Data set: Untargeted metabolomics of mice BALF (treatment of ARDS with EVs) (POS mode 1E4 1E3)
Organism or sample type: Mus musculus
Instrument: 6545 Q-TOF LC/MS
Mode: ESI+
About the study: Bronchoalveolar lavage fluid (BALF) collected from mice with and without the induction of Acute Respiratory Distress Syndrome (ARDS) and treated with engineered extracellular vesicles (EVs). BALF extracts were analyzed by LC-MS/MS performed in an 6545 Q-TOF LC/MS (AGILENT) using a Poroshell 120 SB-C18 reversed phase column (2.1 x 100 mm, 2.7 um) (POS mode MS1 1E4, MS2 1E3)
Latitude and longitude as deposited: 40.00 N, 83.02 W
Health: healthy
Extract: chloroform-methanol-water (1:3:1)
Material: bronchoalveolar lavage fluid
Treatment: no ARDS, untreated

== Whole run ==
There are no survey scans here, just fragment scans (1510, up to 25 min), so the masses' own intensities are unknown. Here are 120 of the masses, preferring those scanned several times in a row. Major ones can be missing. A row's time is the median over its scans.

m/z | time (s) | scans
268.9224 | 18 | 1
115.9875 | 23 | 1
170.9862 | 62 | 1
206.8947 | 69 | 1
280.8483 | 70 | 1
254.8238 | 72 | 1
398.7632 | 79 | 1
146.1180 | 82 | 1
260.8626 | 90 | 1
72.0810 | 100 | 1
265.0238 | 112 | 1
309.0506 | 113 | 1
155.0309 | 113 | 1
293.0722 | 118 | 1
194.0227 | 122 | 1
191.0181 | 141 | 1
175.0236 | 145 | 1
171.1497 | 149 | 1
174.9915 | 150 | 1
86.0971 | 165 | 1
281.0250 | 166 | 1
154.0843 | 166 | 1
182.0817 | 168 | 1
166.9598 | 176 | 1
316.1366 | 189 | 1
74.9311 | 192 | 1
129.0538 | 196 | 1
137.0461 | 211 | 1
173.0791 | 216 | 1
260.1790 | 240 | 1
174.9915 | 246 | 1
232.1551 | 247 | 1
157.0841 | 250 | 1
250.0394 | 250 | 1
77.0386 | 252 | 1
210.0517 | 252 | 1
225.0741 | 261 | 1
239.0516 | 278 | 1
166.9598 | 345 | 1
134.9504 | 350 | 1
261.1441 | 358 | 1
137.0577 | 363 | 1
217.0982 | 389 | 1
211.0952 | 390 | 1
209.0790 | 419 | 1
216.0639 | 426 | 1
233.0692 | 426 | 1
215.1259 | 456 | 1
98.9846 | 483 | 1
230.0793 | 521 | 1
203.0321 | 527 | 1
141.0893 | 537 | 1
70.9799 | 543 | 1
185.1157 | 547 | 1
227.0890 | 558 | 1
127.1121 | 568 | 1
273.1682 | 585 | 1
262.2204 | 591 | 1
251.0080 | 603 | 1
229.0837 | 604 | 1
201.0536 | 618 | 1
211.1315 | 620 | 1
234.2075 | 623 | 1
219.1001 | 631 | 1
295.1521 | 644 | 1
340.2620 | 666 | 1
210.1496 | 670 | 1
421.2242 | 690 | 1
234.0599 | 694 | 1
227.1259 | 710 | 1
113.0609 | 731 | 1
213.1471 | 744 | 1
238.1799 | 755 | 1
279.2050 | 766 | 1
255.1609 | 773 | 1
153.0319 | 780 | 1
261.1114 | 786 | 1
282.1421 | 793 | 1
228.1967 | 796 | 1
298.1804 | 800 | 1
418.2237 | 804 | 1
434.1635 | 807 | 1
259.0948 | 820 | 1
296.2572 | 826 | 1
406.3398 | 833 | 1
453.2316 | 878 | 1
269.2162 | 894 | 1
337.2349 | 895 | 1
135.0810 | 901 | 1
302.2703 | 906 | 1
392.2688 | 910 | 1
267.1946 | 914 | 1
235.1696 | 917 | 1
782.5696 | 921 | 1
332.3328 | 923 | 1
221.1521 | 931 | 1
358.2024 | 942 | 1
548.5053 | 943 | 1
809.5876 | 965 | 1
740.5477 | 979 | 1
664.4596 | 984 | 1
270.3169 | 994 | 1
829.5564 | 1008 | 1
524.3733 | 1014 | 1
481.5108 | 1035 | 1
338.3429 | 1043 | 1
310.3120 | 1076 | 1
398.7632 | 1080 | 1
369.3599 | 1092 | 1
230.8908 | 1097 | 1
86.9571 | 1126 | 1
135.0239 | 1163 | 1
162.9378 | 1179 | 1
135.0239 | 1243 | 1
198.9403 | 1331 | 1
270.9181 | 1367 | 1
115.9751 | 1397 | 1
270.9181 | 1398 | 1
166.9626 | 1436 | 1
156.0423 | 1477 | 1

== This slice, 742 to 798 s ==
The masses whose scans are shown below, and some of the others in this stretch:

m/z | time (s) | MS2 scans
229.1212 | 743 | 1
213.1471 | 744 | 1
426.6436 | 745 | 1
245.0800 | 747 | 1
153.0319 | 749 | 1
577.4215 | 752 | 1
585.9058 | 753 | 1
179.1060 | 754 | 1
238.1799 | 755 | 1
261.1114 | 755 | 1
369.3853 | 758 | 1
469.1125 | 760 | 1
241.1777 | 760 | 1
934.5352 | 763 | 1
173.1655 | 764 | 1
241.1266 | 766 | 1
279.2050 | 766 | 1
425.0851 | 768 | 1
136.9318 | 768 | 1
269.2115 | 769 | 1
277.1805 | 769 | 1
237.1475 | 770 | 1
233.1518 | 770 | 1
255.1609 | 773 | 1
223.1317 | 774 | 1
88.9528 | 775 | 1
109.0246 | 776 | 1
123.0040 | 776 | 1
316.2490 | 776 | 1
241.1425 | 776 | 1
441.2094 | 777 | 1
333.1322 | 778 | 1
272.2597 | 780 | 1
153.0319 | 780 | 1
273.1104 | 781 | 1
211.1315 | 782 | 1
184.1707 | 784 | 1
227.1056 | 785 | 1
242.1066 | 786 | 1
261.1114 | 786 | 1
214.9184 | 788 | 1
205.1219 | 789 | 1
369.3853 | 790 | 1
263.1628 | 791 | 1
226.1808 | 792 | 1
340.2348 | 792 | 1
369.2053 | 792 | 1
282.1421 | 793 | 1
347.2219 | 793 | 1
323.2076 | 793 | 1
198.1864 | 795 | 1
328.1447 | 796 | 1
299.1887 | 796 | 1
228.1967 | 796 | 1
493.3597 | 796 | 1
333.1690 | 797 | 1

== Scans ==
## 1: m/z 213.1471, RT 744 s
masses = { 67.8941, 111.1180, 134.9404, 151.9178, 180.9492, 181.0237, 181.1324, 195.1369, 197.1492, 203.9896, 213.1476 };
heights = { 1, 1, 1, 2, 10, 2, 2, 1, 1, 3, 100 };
Composition C10H22NaO3+; not identified further. This ion alone may not settle the call.

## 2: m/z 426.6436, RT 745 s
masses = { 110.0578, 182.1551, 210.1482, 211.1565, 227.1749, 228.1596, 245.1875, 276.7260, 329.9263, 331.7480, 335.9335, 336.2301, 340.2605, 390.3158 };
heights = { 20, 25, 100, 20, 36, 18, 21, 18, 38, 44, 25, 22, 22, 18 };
Unknown.

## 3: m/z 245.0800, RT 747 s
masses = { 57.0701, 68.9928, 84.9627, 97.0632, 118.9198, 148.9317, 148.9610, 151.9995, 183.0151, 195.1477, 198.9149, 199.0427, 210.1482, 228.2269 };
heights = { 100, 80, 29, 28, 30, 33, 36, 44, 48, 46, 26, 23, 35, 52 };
No confident match or formula.

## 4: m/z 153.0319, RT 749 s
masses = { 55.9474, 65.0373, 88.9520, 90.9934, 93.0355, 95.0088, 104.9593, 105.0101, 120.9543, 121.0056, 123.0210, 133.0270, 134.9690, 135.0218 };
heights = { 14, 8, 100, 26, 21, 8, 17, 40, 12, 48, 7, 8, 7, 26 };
Losses from the precursor: H2O to 135.0218, CH4O to 121.0056. Assigned product ions: 123.0210 C3H8O3P+, 121.0056 C3H6O3P+. Best ion formula, uncertain: C4H10O4P+. Some main peaks are unassigned, so the spectrum may be mixed.

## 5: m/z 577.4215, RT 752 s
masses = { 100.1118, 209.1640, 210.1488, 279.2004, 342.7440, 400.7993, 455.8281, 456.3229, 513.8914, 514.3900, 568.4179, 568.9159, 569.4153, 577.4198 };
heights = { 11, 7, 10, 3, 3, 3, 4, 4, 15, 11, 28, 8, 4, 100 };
Unassigned.

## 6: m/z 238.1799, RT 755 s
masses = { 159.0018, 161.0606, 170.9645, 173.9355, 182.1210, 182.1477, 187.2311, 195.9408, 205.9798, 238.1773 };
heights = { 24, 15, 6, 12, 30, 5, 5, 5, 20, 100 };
Best ion formula, uncertain: C12H25NNaO2+. This ion alone may not settle the call. Some main peaks are unassigned, so the spectrum may be mixed.

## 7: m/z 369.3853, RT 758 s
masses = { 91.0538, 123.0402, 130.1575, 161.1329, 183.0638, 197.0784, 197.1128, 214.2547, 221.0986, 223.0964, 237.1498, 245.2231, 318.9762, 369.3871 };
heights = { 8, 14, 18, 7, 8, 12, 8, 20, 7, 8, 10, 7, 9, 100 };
Unassigned.

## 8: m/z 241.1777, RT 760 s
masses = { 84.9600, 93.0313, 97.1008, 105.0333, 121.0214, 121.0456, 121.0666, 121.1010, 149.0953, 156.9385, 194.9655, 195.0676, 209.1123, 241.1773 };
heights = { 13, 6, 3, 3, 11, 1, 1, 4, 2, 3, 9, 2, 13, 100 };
Unknown.

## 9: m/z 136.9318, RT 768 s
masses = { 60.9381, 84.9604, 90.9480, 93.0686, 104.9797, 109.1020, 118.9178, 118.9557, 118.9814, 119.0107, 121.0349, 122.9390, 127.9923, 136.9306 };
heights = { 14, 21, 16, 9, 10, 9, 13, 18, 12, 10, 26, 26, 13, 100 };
Likely inorganic or metal-containing ion.

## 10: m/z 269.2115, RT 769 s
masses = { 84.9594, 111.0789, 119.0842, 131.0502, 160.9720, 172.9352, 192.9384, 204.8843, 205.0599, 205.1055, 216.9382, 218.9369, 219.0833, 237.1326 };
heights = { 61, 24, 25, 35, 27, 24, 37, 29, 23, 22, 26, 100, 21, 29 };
Not annotated.

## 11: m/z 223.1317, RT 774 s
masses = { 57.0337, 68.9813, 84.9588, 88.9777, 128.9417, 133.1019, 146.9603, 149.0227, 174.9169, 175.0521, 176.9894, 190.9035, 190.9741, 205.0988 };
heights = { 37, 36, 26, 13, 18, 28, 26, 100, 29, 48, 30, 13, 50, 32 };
No annotation.

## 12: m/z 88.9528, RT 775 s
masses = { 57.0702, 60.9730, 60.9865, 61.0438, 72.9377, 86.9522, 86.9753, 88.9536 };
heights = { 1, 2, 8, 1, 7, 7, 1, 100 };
Likely inorganic or metal-containing ion. A better scan would help confirm this.

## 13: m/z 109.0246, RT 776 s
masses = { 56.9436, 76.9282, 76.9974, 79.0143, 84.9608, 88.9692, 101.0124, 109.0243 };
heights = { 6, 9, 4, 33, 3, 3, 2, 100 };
Losses from the precursor: CH2O to 79.0143, CH4O to 76.9974.

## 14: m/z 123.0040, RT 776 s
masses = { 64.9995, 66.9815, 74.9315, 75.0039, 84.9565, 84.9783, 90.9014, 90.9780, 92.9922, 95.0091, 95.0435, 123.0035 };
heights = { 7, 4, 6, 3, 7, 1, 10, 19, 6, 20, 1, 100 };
Likely inorganic or metal-containing ion.

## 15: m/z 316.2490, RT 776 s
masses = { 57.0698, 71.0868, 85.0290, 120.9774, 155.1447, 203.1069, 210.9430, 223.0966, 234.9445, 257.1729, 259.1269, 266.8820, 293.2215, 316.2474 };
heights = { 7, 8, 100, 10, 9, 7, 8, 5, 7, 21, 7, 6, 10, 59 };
[M+H]+ of CAR 10:0, C17H33NO4 (rule-based lipid annotation).

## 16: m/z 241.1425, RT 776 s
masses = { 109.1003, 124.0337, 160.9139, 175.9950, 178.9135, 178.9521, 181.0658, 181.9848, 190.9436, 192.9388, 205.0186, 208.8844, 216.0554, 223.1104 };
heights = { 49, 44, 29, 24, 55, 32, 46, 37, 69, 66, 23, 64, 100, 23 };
Losses from the precursor: C5H8O4 to 109.1003.

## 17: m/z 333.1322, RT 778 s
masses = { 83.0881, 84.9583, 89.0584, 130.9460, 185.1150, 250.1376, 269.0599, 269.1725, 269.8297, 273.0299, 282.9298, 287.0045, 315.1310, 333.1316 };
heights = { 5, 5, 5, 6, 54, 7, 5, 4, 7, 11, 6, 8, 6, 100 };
Best ion formula, uncertain: C16H22NaO6+.

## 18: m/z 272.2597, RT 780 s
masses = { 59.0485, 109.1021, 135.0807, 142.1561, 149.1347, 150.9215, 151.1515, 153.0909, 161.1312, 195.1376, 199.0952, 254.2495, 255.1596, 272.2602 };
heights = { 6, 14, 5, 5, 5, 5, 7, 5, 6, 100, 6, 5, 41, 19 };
Fragments: 109.1021 C8H13+, 59.0485 C3H7O+. Composition C16H34NO2+; not identified further. Some main peaks are unassigned, so the spectrum may be mixed.

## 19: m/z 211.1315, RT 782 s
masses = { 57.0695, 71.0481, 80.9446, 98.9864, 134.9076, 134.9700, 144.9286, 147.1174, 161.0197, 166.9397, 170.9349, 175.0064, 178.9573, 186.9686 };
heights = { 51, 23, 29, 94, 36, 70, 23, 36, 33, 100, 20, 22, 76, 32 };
No annotation.

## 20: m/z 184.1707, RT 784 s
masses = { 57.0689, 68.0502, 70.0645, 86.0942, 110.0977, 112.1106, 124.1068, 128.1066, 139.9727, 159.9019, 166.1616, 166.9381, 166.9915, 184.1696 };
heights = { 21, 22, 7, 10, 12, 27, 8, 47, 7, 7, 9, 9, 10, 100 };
Losses from the precursor: C4H8 to 128.1066. Best ion formula, uncertain: C11H22NO+. A better scan would help confirm this.

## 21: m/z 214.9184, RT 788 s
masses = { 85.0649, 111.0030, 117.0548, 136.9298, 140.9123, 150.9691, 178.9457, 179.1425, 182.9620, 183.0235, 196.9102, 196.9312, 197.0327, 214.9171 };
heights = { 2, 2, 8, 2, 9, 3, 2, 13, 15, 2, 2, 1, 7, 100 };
No confident match or formula.

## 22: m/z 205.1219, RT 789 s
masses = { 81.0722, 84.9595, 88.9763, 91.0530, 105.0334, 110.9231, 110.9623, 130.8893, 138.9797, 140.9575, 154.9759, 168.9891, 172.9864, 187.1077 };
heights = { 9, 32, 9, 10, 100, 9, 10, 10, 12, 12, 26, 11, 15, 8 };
Best ion formula, uncertain: C13H17O2+. This ion alone may not settle the call. Some main peaks are unassigned, so the spectrum may be mixed.

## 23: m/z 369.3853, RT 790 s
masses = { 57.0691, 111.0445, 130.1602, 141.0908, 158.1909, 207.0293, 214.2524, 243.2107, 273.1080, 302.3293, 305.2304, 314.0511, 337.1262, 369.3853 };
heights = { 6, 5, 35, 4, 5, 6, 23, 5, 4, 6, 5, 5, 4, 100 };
Fragments: 214.2524 C14H32N+, 57.0691 C4H9+. Best ion formula, uncertain: C23H49N2O+.

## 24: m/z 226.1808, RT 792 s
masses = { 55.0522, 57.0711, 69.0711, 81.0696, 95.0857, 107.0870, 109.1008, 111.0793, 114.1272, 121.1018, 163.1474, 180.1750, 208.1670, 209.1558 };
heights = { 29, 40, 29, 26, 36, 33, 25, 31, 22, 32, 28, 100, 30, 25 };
Peaks explained: 180.1750 C12H22N+, 95.0857 C7H11+. Composition C13H24NO2+; not identified further.

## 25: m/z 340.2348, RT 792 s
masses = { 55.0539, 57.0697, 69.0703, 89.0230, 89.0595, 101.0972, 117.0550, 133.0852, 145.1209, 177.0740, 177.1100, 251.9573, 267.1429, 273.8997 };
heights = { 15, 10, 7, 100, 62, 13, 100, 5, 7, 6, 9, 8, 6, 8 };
Assigned ions: 117.0550 C5H9O3+, 89.0230 C3H5O3+. [M+NH4]+ of C15H30O7, probably 2-[2-[2-(2-butoxyethoxy)ethoxy]ethoxy]ethyl ethyl carbonate, CCCCOCCOCCOCCOCCOC(=O)OCC. Class: Organic carbonic acids and derivatives.
Candidates for C15H30O7 [M+NH4]+, with the chance of each:
2-[2-[2-(2-butoxyethoxy)ethoxy]ethoxy]ethyl ethyl carbonate, CCCCOCCOCCOCCOCCOC(=O)OCC, p=73%
something else, p=27%

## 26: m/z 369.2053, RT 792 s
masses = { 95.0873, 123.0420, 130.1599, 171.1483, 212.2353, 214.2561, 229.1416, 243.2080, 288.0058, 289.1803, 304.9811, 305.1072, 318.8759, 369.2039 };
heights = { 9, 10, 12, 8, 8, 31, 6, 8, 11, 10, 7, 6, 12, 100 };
Assigned ions: 289.1803 C18H25O3+, 229.1416 C10H22NaO4+, 123.0420 C5H8NaO2+. Best ion formula, uncertain: C21H30NaO4+.

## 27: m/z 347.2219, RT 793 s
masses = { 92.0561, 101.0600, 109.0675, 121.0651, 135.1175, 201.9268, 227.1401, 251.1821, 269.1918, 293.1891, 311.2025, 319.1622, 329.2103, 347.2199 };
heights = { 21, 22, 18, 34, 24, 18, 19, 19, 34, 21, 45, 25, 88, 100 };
Losses from the precursor: H2O to 329.2103, 3 H2O to 293.1891. [M+H]+ of C21H30O4; a weak lead is Corticosterone, CC12CCC(=O)C=C1CCC1C2C(O)CC2(C)C(C(=O)CO)CCC12 or something close to it.

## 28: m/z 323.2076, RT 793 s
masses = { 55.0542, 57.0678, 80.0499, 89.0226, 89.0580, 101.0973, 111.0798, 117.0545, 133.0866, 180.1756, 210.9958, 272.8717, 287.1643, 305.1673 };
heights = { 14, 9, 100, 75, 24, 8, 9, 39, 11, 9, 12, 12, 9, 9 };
Appears at about the same time as scan 25, and the two masses fit one molecule, C15H30O7, as [M+NH4]+ there and [M+H]+ here. So this ion is probably C15H31O7+.

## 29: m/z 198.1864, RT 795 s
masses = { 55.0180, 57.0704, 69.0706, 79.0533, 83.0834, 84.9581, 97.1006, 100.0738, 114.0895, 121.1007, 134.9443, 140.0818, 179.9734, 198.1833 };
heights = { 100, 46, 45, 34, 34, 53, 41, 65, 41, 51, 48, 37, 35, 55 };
Not annotated.

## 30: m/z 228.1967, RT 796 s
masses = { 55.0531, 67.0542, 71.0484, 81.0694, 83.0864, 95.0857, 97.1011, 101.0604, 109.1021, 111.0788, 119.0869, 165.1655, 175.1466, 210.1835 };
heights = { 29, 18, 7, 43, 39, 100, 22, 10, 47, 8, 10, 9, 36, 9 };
Composition C13H26NO2+; not identified further. Class: Fatty Acyls. A better scan would help confirm this.

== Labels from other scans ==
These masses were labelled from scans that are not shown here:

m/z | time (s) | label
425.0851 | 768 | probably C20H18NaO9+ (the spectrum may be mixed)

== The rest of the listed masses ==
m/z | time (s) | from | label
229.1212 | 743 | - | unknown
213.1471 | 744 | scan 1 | probably C10H22NaO3+
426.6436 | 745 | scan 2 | unknown
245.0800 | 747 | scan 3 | unknown
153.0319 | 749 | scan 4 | tentatively C4H10O4P+ (the spectrum may be mixed)
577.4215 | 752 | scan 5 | unknown
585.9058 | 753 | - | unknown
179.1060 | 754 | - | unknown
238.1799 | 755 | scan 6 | tentatively C12H25NNaO2+ (the spectrum may be mixed)
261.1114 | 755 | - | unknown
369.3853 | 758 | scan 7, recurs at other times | unknown (perhaps background, or a peak's tail)
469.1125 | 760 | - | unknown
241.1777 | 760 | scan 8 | unknown
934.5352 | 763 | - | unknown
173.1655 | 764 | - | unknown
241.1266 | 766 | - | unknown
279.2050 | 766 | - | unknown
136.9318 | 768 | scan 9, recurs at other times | probably an inorganic or metal-containing ion (perhaps background, or a peak's tail)
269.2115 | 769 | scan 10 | unknown
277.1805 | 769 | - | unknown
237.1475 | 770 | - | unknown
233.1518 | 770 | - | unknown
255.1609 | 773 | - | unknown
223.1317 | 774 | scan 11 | unknown
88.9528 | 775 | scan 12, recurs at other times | probably an inorganic or metal-containing ion (perhaps background, or a peak's tail)
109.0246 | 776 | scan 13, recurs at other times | unknown (perhaps background, or a peak's tail)
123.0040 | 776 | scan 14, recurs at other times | probably an inorganic or metal-containing ion (perhaps background, or a peak's tail)
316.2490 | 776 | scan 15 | CAR 10:0, C17H33NO4 [M+H]+
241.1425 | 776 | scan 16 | unknown
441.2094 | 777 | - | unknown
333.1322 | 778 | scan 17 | tentatively C16H22NaO6+
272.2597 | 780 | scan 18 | probably C16H34NO2+ (the spectrum may be mixed)
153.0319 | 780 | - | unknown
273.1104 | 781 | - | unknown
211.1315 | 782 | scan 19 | unknown
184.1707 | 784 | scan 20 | tentatively C11H22NO+
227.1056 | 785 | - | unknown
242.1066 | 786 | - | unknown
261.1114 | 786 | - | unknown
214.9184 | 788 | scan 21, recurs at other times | unknown (perhaps background, or a peak's tail)
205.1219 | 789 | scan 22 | tentatively C13H17O2+ (the spectrum may be mixed)
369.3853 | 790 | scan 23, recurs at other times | tentatively C23H49N2O+ (perhaps background, or a peak's tail)
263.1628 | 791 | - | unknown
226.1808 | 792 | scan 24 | C13H24NO2+
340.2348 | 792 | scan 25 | likely 2-[2-[2-(2-butoxyethoxy)ethoxy]ethoxy]ethyl ethyl carbonate, C15H30O7 [M+NH4]+, usually a lab contaminant
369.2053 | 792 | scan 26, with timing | probably [M+Na]+ of the molecule that gives 347.2219 (tentatively Corticosterone or an isomer)
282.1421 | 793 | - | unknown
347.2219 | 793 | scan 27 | tentatively Corticosterone or an isomer, C21H30O4 [M+H]+
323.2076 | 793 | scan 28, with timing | probably [M+H]+ of the molecule that gives 340.2348 (C15H30O7), usually a lab contaminant
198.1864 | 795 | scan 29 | unknown
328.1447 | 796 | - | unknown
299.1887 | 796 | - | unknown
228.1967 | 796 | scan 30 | probably C13H26NO2+
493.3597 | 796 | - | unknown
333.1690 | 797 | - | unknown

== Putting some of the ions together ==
- At 792 s, 2 masses probably come from one molecule, likely 2-[2-[2-(2-butoxyethoxy)ethoxy]ethoxy]ethyl ethyl carbonate (C15H30O7), usually a lab contaminant: 340.2348 [M+NH4]+ and 323.2076 [M+H]+.
- At 793 s, 2 masses probably come from one molecule, tentatively Corticosterone or an isomer (C21H30O4): 347.2219 [M+H]+ and 369.2053 [M+Na]+.